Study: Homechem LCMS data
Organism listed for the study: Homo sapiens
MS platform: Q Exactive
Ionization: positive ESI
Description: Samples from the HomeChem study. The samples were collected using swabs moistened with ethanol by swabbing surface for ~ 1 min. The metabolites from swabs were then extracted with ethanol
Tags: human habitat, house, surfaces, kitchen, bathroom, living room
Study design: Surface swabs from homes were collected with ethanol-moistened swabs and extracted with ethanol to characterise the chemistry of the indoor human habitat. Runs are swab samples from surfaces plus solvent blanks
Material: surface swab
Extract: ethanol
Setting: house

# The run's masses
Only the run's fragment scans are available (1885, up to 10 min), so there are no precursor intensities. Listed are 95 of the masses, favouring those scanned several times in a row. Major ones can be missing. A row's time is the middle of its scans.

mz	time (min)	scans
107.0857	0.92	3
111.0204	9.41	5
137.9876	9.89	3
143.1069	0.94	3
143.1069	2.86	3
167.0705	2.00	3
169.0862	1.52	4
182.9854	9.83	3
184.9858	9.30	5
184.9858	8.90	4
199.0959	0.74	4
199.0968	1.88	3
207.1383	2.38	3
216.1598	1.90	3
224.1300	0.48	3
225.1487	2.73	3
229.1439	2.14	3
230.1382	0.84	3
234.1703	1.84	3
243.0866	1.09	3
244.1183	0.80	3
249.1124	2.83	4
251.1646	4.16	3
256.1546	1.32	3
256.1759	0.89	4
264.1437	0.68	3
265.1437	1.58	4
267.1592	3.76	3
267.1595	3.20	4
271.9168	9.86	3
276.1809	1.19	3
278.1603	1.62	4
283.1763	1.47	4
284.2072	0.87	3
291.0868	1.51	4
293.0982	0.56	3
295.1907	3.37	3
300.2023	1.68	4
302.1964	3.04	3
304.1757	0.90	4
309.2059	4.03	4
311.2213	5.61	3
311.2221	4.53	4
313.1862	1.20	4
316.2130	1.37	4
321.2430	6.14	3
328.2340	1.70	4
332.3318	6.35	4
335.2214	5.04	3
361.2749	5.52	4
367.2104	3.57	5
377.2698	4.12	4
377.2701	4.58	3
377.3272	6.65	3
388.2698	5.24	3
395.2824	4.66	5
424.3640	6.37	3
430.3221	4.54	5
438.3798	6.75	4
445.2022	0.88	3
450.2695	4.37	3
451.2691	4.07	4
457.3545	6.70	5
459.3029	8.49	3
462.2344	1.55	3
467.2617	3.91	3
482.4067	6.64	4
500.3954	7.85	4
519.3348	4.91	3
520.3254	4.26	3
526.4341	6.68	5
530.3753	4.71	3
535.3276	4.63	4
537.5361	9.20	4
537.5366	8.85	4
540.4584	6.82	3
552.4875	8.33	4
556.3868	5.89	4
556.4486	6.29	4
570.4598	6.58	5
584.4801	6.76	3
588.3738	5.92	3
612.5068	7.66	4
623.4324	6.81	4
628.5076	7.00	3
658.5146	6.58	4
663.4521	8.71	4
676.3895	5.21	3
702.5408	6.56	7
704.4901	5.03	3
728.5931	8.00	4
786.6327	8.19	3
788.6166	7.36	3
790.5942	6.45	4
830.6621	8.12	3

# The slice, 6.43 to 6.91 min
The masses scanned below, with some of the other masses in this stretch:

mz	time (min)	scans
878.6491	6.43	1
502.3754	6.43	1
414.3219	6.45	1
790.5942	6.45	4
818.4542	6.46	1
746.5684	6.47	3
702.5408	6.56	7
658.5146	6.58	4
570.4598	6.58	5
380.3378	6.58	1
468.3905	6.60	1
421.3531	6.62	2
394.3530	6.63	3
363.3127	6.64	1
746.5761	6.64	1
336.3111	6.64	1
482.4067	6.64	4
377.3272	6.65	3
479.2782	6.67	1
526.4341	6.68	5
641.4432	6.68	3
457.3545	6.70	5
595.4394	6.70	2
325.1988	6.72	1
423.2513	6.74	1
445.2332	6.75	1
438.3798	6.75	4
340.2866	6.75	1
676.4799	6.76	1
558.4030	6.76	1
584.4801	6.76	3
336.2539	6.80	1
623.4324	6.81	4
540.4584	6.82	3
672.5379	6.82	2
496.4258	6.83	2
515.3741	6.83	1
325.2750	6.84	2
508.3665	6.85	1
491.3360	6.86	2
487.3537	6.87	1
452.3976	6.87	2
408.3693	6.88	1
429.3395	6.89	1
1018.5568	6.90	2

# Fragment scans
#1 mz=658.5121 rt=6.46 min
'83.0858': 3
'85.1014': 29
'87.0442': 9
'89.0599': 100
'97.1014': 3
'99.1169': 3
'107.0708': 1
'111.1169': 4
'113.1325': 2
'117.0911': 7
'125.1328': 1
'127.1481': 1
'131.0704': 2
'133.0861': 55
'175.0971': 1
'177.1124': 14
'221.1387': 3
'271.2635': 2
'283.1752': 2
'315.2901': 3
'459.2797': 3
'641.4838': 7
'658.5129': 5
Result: Tentatively C13-Alcohol-10-ethoxylate, CCCCCCCCCCCCCOCCOCCOCCOCCOCCOCCOCCOCCOCCOCCO or a related isomer (C33H68O11, [M+NH4]+).
Fragment ions: 658.5129 precursor | 641.4838 C33H69O11+ (NH3 lost) | 177.1124 C8H17O4+ | 133.0861 C6H13O3+ | 117.0911 C6H13O2+ | 89.0599 C4H9O2+ | 87.0442 C4H7O2+ | 85.1014 C6H13+
Structure candidates for C33H68O11 [M+NH4]+, most likely first: 41% C13-Alcohol-10-ethoxylate, CCCCCCCCCCCCCOCCOCCOCCOCCOCCOCCOCCOCCOCCOCCO | 5% CC(C)CCCCCCCCCCOCCOCCOCCOCCOCCOCCOCCOCCOCCOCCO | 54% none of these

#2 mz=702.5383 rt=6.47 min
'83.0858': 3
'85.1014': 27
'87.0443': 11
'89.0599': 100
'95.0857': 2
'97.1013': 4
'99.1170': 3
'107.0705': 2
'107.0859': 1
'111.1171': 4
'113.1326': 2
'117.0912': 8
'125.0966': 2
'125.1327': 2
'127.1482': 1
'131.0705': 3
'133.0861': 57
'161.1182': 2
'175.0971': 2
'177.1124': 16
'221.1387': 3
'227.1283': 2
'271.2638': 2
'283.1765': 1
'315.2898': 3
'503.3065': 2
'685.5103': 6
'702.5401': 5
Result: Likely formula C35H72O12 ([M+NH4]+, ion C35H76NO12+).
Fragment ions: 702.5401 precursor | 685.5103 C35H73O12+ (NH3 lost) | 177.1124 C8H17O4+ | 133.0861 C6H13O3+ | 117.0912 C6H13O2+ | 89.0599 C4H9O2+ | 87.0443 C4H7O2+ | 85.1014 C6H13+
Structure candidates for C35H72O12 [M+NH4]+, most likely first: 47% CCCCCCCCCCCCCOCCOCCOCCOCCOCCOCCOCCOCCOCCOCCOCCO | 4% CC(C)CCCCCCCCCCOCCOCCOCCOCCOCCOCCOCCOCCOCCOCCOCCO | 49% none of these

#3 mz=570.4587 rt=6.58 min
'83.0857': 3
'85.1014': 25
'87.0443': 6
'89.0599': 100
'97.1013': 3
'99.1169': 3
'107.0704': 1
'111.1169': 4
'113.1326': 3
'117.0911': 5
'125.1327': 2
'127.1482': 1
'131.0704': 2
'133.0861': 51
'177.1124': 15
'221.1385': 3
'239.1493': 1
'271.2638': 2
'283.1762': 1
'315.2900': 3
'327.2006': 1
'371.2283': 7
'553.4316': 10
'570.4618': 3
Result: Likely formula C29H60O9 ([M+NH4]+, ion C29H64NO9+).
Fragment ions: 570.4618 precursor | 553.4316 C29H61O9+ (NH3 lost) | 371.2283 C16H35O9+ | 177.1124 C8H17O4+ | 133.0861 C6H13O3+ | 117.0911 C6H13O2+ | 89.0599 C4H9O2+ | 87.0443 C4H7O2+ | 85.1014 C6H13+
Structure candidates for C29H60O9 [M+NH4]+, most likely first: 24% CCCCCCCCCCCCCOCCOCCOCCOCCOCCOCCOCCOCCO | 4% CCCCCCCCCCCCOCCOCCOCCOCCOCCOCCOCCOCCOC | 3% CC(C)CCCCCCCCCCOCCOCCOCCOCCOCCOCCOCCOCCO | 69% none of these

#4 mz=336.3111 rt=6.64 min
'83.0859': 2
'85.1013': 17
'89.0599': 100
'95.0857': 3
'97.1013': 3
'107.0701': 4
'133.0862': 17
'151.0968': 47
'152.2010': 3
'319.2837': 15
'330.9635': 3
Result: Likely Triethylene Glycol Monododecyl Ether, CCCCCCCCCCCCOCCOCCOCCO or a close isomer (C18H38O4, [M+NH4]+).
Fragment ions: 319.2837 C18H39O4+ (NH3 lost) | 151.0968 C6H15O4+ | 107.0701 C4H11O3+ | 85.1013 C6H13+

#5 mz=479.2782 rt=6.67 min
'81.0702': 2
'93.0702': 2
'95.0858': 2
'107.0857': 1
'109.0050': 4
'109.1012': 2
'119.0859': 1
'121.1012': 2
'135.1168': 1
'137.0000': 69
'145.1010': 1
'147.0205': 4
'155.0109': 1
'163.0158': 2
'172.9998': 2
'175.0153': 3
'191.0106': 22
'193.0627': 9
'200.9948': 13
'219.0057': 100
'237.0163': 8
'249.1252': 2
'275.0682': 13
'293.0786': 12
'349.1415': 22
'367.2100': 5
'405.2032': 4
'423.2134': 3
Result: Best ion formula, uncertain: C23H44O8P+.
Fragment ions: 349.1415 C15H26O7P+ | 293.0786 C11H18O7P+ | 237.0163 C7H10O7P+ | 219.0057 C7H8O6P+ | 200.9948 C7H6O5P+ | 193.0627 C7H14O4P+ | 191.0106 C6H8O5P+ | 147.0205 C5H8O3P+ | 137.0000 C3H6O4P+ | 109.0050 C2H6O3P+

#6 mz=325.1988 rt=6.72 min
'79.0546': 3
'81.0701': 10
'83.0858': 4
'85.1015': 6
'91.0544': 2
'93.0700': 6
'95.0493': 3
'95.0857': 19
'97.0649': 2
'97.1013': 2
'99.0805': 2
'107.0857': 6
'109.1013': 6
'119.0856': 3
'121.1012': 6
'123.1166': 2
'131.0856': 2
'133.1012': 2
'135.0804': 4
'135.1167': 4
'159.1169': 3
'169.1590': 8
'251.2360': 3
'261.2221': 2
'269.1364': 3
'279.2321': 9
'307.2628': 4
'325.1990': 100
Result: Likely formula C16H30O5 ([M+Na]+, ion C16H30NaO5+). Another ion of the same compound would help confirm this.
Fragment ions: 325.1990 precursor | 269.1364 C12H22NaO5+ (C4H8 lost) | 169.1590 C11H21O+ | 159.1169 C12H15+ | 135.1167 C10H15+ | 135.0804 C9H11O+ | 133.1012 C10H13+ | 131.0856 C10H11+ | 123.1166 C9H15+ | 121.1012 C9H13+ | 119.0856 C9H11+ | 109.1013 C8H13+ | 107.0857 C8H11+ | 99.0805 C6H11O+ | 97.1013 C7H13+ | 97.0649 C6H9O+ | 95.0857 C7H11+ | 95.0493 C6H7O+ | 93.0700 C7H9+ | 91.0544 C7H7+ | 85.1015 C6H13+ | 83.0858 C6H11+ | 81.0701 C6H9+ | 79.0546 C6H7+

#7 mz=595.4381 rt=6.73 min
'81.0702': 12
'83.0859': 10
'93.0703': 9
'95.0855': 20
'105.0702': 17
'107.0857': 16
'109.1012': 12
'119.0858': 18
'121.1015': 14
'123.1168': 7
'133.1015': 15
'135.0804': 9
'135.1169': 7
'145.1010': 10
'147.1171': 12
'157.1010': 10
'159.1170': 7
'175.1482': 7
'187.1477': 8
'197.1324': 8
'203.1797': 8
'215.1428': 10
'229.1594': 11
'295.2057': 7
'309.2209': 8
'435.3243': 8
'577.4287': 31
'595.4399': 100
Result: Best ion formula, uncertain: C38H59O5+. This scan alone may not settle the call.
Fragment ions: 595.4399 precursor | 309.2209 C22H29O+ | 295.2057 C21H27O+ | 229.1594 C16H21O+ | 215.1428 C15H19O+ | 203.1797 C15H23+ | 197.1324 C15H17+ | 187.1477 C14H19+ | 175.1482 C13H19+ | 159.1170 C12H15+ | 157.1010 C12H13+ | 147.1171 C11H15+ | 145.1010 C11H13+ | 135.1169 C10H15+ | 135.0804 C9H11O+ | 133.1015 C10H13+ | 123.1168 C9H15+ | 121.1015 C9H13+ | 119.0858 C9H11+ | 109.1012 C8H13+ | 107.0857 C8H11+ | 105.0702 C8H9+ | 95.0855 C7H11+ | 93.0703 C7H9+ | 83.0859 C6H11+ | 81.0702 C6H9+

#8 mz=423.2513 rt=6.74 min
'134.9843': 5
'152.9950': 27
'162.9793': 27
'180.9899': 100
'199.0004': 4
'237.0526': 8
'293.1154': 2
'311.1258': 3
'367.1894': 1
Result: [M+H]+ of C20H39O7P; best candidate, uncertain: dibutyl 2-dibutoxyphosphorylbutanedioate, CCCCOC(=O)CC(C(=O)OCCCC)P(=O)(OCCCC)OCCCC.
Fragment ions: 237.0526 C8H14O6P+ | 199.0004 C4H8O7P+ | 180.9899 C4H6O6P+ | 162.9793 C4H4O5P+ | 152.9950 C3H6O5P+ | 134.9843 C3H4O4P+
Structure candidates for C20H39O7P [M+H]+, most likely first: 64% dibutyl 2-dibutoxyphosphorylbutanedioate, CCCCOC(=O)CC(C(=O)OCCCC)P(=O)(OCCCC)OCCCC | 36% none of these

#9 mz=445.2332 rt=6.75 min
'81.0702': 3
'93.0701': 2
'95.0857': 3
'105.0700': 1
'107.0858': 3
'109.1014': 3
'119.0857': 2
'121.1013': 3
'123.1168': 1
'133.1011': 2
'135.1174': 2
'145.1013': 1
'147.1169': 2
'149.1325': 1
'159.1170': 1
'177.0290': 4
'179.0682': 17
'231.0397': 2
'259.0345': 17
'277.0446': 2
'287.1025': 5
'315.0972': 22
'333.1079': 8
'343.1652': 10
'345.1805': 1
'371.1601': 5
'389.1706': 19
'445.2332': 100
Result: Comes out with scan 8, and together they fit one molecule, C20H39O7P, as [M+H]+ there and [M+Na]+ here. [M+Na]+ of C20H39O7P; best candidate, uncertain: dibutyl 2-dibutoxyphosphorylbutanedioate, CCCCOC(=O)CC(C(=O)OCCCC)P(=O)(OCCCC)OCCCC.
Fragment ions: 445.2332 precursor | 389.1706 C16H31NaO7P+ (C4H8 lost) | 371.1601 C16H29NaO6P+ (C4H10O lost) | 345.1805 C15H31NaO5P+ | 343.1652 C15H29NaO5P+ | 333.1079 C12H23NaO7P+ | 315.0972 C12H21NaO6P+ | 287.1025 C11H21NaO5P+ | 277.0446 C8H15NaO7P+ | 259.0345 C8H13NaO6P+ | 231.0397 C7H13NaO5P+ | 179.0682 C8H12NaO3+ | 177.0290 C4H11NaO4P+ | 159.1170 C12H15+ | 149.1325 C11H17+ | 147.1169 C11H15+ | 145.1013 C11H13+ | 135.1174 C10H15+ | 133.1011 C10H13+ | 123.1168 C9H15+ | 121.1013 C9H13+ | 119.0857 C9H11+ | 109.1014 C8H13+ | 107.0858 C8H11+ | 105.0700 C8H9+ | 95.0857 C7H11+ | 93.0701 C7H9+ | 81.0702 C6H9+
Structure candidates for C20H39O7P [M+Na]+, most likely first: 52% dibutyl 2-dibutoxyphosphorylbutanedioate, CCCCOC(=O)CC(C(=O)OCCCC)P(=O)(OCCCC)OCCCC | 6% CC(C)COC(=O)CC(C(=O)OCC(C)C)P(=O)(OCC(C)C)OCC(C)C (in silico) | 42% none of these

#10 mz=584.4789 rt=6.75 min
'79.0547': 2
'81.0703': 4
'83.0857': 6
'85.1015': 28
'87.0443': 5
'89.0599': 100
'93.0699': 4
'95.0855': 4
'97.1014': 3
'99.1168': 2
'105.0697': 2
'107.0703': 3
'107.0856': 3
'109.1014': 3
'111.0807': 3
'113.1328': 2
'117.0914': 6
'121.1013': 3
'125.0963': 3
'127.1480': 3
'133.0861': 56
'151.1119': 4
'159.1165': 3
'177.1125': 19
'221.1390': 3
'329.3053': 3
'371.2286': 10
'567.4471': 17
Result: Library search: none. No confident formula. Fragments with one fitting formula: 133.0861 C6H13O3+, 117.0914 C6H13O2+, 89.0599 C4H9O2+, 87.0443 C4H7O2+, 85.1015 C6H13+, 83.0857 C6H11+.

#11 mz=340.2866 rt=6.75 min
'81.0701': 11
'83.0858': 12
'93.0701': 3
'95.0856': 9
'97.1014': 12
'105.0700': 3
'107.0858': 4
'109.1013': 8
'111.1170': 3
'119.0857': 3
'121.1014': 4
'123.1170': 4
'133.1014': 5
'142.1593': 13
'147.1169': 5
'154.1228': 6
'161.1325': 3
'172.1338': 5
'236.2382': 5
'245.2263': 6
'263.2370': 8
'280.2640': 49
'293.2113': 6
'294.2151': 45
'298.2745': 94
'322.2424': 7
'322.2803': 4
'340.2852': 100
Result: Best ion formula, uncertain: C20H38NO3+.
Fragment ions: 340.2852 precursor | 298.2745 C18H36NO2+ (C2H2O lost) | 280.2640 C18H34NO+ (C2H4O2 lost) | 263.2370 C18H31O+ (C2H7NO2 lost) | 245.2263 C18H29+ | 236.2382 C16H30N+ | 172.1338 C9H18NO2+ | 154.1228 C9H16NO+ | 147.1169 C11H15+ | 142.1593 C9H20N+ | 133.1014 C10H13+ | 121.1014 C9H13+ | 109.1013 C8H13+ | 107.0858 C8H11+ | 97.1014 C7H13+ | 95.0856 C7H11+ | 83.0858 C6H11+ | 81.0701 C6H9+

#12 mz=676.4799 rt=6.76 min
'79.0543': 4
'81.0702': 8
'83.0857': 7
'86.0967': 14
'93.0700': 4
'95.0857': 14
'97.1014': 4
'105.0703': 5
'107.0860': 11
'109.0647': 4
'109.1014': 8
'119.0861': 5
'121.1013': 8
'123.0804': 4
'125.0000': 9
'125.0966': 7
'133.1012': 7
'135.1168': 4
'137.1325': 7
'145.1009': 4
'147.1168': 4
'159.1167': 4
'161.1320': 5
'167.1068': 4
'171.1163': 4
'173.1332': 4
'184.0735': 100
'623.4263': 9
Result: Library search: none. Formula candidates: C39H66NO8+, score 0.73. Under C39H66NO8+: fragment formulas: 161.1320 C12H17+, 159.1167 C12H15+, 147.1168 C11H15+, 137.1325 C10H17+, 135.1168 C10H15+, 133.1012 C10H13+, 125.0966 C8H13O+, 121.1013 C9H13+, 119.0861 C9H11+, 109.1014 C8H13+, 107.0860 C8H11+, 105.0703 C8H9+, 95.0857 C7H11+, 93.0700 C7H9+, 86.0967 C5H12N+, 83.0857 C6H11+, 81.0702 C6H9+.

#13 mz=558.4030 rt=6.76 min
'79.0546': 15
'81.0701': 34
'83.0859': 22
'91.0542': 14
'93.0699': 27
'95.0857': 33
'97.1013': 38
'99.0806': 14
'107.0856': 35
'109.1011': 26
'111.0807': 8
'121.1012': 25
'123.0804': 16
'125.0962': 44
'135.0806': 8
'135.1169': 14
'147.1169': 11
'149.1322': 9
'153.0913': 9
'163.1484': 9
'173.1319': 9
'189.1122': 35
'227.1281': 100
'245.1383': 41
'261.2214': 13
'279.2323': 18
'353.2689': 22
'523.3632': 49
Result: Best ion formula, uncertain: C30H56NO8+.
Fragment ions: 523.3632 C30H51O7+ (H2O + NH3 lost) | 353.2689 C21H37O4+ | 279.2323 C18H31O2+ | 261.2214 C18H29O+ | 245.1383 C12H21O5+ | 227.1281 C12H19O4+ | 189.1122 C9H17O4+ | 173.1319 C13H17+ | 163.1484 C12H19+ | 153.0913 C9H13O2+ | 149.1322 C11H17+ | 147.1169 C11H15+ | 135.1169 C10H15+ | 135.0806 C9H11O+ | 125.0962 C8H13O+ | 123.0804 C8H11O+ | 121.1012 C9H13+ | 111.0807 C7H11O+ | 109.1011 C8H13+ | 107.0856 C8H11+ | 99.0806 C6H11O+ | 97.1013 C7H13+ | 95.0857 C7H11+ | 93.0699 C7H9+ | 91.0542 C7H7+ | 83.0859 C6H11+ | 81.0701 C6H9+ | 79.0546 C6H7+

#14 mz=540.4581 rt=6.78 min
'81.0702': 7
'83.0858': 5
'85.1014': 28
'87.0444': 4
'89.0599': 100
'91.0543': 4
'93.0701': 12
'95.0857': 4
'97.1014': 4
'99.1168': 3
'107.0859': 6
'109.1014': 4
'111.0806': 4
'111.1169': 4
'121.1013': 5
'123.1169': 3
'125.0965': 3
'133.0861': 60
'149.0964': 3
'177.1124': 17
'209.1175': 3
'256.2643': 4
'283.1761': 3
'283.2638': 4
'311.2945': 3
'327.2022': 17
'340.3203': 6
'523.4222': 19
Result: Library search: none. No confident formula. Fragments with one fitting formula: 133.0861 C6H13O3+, 107.0859 C8H11+, 93.0701 C7H9+, 89.0599 C4H9O2+, 85.1014 C6H13+, 83.0858 C6H11+, 81.0702 C6H9+.

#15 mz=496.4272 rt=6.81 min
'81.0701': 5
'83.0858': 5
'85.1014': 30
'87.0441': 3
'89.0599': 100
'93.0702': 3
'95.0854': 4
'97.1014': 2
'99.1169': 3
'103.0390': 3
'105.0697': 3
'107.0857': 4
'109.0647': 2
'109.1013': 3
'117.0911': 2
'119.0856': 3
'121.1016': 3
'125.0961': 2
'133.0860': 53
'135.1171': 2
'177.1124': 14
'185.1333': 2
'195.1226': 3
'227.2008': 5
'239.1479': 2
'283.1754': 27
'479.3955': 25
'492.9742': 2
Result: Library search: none. No confident formula. Fragments with one fitting formula: 133.0860 C6H13O3+, 89.0599 C4H9O2+, 85.1014 C6H13+, 83.0858 C6H11+.

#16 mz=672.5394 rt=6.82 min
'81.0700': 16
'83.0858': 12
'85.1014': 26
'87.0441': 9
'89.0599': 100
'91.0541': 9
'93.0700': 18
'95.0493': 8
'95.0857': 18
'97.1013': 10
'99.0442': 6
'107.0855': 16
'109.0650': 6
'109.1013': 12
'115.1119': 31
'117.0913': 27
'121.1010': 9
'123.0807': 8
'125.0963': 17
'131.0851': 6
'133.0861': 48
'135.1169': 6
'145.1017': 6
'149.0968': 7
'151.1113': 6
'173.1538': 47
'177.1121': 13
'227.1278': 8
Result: Best ion formula, uncertain: C38H74NO8+. The call may need more than this one scan.
Fragment ions: 227.1278 C12H19O4+ | 173.1538 C10H21O2+ | 151.1113 C10H15O+ | 149.0968 C10H13O+ | 145.1017 C11H13+ | 135.1169 C10H15+ | 131.0851 C10H11+ | 125.0963 C8H13O+ | 123.0807 C8H11O+ | 121.1010 C9H13+ | 117.0913 C6H13O2+ | 115.1119 C7H15O+ | 109.1013 C8H13+ | 109.0650 C7H9O+ | 107.0855 C8H11+ | 99.0442 C5H7O2+ | 97.1013 C7H13+ | 95.0857 C7H11+ | 95.0493 C6H7O+ | 93.0700 C7H9+ | 91.0541 C7H7+ | 87.0441 C4H7O2+ | 85.1014 C6H13+ | 83.0858 C6H11+ | 81.0700 C6H9+
Structure candidates for C38H70O8 [M+NH4]+, most likely first: 12% CCCCCCCCCCCCCCCCCCc1ccc(OCCOCCOCCOCCOCCOCCOCCO)cc1 | 88% none of these

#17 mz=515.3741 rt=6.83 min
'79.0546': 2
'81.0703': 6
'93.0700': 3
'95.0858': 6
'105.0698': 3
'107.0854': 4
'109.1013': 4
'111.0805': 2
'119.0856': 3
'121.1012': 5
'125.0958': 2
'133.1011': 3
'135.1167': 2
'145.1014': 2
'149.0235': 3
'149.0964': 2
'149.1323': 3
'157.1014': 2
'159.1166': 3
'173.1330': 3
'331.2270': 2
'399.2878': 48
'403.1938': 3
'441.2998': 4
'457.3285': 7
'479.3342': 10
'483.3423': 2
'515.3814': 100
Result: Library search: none. No confident formula. Fragments with one fitting formula: 173.1330 C13H17+, 159.1166 C12H15+, 149.1323 C11H17+, 149.0964 C10H13O+, 133.1011 C10H13+, 121.1012 C9H13+, 119.0856 C9H11+, 111.0805 C7H11O+, 109.1013 C8H13+, 107.0854 C8H11+, 105.0698 C8H9+, 95.0858 C7H11+, 93.0700 C7H9+, 81.0703 C6H9+.

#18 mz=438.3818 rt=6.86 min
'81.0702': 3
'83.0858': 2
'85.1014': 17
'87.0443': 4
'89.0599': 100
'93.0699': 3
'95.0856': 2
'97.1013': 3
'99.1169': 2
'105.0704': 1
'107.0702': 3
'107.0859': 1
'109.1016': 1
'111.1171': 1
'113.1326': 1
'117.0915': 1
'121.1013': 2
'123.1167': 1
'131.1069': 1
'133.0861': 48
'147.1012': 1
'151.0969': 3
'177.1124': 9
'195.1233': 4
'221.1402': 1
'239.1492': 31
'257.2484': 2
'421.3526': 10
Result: Likely formula C23H48O6 ([M+NH4]+, ion C23H52NO6+).
Fragment ions: 421.3526 C23H49O6+ (NH3 lost) | 239.1492 C10H23O6+ | 85.1014 C6H13+

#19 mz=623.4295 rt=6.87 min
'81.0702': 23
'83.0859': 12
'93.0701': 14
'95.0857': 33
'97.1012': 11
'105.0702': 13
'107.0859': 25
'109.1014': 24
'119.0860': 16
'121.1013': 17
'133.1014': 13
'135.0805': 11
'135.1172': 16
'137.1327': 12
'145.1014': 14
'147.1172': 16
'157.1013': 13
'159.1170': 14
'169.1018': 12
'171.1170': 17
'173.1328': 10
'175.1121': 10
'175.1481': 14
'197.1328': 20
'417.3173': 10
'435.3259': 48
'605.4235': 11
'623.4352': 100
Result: Best ion formula, uncertain: C39H59O6+.
Fragment ions: 623.4352 precursor | 435.3259 C30H43O2+ | 417.3173 C30H41O+ | 197.1328 C15H17+ | 175.1481 C13H19+ | 175.1121 C12H15O+ | 173.1328 C13H17+ | 171.1170 C13H15+ | 169.1018 C13H13+ | 159.1170 C12H15+ | 157.1013 C12H13+ | 147.1172 C11H15+ | 145.1014 C11H13+ | 137.1327 C10H17+ | 135.1172 C10H15+ | 135.0805 C9H11O+ | 133.1014 C10H13+ | 121.1013 C9H13+ | 119.0860 C9H11+ | 109.1014 C8H13+ | 107.0859 C8H11+ | 105.0702 C8H9+ | 97.1012 C7H13+ | 95.0857 C7H11+ | 93.0701 C7H9+ | 83.0859 C6H11+ | 81.0702 C6H9+

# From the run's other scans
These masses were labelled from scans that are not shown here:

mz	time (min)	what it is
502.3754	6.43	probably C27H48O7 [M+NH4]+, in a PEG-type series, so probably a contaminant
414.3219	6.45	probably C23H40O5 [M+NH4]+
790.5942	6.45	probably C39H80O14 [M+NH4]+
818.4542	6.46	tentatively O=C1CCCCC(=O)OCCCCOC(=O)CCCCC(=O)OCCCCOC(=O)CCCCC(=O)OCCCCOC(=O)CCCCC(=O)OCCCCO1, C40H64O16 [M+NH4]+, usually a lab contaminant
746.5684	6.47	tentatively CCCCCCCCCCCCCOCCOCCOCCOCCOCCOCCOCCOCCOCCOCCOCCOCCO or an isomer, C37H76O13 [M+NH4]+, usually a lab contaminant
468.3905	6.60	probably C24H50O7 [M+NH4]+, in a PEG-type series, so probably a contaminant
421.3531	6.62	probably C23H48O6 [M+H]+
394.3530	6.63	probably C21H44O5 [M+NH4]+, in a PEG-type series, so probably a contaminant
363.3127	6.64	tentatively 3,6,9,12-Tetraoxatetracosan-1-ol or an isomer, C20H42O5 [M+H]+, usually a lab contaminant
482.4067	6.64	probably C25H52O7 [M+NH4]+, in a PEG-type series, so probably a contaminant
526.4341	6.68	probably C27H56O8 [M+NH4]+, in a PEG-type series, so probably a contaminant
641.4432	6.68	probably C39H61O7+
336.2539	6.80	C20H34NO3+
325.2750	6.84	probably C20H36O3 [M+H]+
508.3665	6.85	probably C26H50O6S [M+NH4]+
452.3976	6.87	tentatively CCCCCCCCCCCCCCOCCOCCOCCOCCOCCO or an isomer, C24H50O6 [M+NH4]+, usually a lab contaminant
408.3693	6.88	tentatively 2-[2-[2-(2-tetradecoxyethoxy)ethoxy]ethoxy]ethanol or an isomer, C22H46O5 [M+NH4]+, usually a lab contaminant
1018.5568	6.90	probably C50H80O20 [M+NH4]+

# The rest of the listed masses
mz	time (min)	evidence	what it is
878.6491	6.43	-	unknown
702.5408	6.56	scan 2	probably C35H72O12 [M+NH4]+
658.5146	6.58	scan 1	tentatively C13-Alcohol-10-ethoxylate or an isomer, C33H68O11 [M+NH4]+, usually a lab contaminant
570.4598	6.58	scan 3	probably C29H60O9 [M+NH4]+, in a PEG-type series, so probably a contaminant
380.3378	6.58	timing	probably [M+NH4]+ of the molecule that gives 363.3127 (tentatively 3,6,9,12-Tetraoxatetracosan-1-ol or an isomer), usually a lab contaminant
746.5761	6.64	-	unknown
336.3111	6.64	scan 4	likely Triethylene Glycol Monododecyl Ether or an isomer, C18H38O4 [M+NH4]+, usually a lab contaminant
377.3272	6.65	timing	probably [M+H]+ of the molecule that gives 394.3530 (C21H44O5), in a PEG-type series, so probably a contaminant
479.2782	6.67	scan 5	tentatively C23H44O8P+
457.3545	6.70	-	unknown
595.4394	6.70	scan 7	tentatively C38H59O5+
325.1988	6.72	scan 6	probably C16H30O5 [M+Na]+
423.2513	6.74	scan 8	tentatively dibutyl 2-dibutoxyphosphorylbutanedioate, C20H39O7P [M+H]+, usually a lab contaminant
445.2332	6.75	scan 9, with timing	probably [M+Na]+ of the molecule that gives 423.2513 (tentatively dibutyl 2-dibutoxyphosphorylbutanedioate), usually a lab contaminant
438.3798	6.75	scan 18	probably C23H48O6 [M+NH4]+, in a PEG-type series, so probably a contaminant
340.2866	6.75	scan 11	tentatively C20H38NO3+
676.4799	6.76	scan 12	unknown
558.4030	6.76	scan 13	tentatively C30H56NO8+
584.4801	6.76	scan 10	unknown
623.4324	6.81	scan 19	tentatively C39H59O6+
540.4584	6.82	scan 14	unknown
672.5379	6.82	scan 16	tentatively C38H74NO8+
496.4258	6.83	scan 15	unknown
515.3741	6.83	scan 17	unknown
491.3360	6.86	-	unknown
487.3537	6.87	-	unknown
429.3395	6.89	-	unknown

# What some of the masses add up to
- At 6.63 min, 2 masses probably come from one molecule, C21H44O5, in a PEG-type series, so probably a contaminant: 394.3530 [M+NH4]+ and 377.3272 [M+H]+.
- At 6.64 min, 2 masses probably come from one molecule, tentatively 3,6,9,12-Tetraoxatetracosan-1-ol or an isomer (C20H42O5), usually a lab contaminant: 363.3127 [M+H]+ and 380.3378 [M+NH4]+.
- At 6.74 min, 2 masses probably come from one molecule, tentatively dibutyl 2-dibutoxyphosphorylbutanedioate (C20H39O7P), usually a lab contaminant: 423.2513 [M+H]+ and 445.2332 [M+Na]+.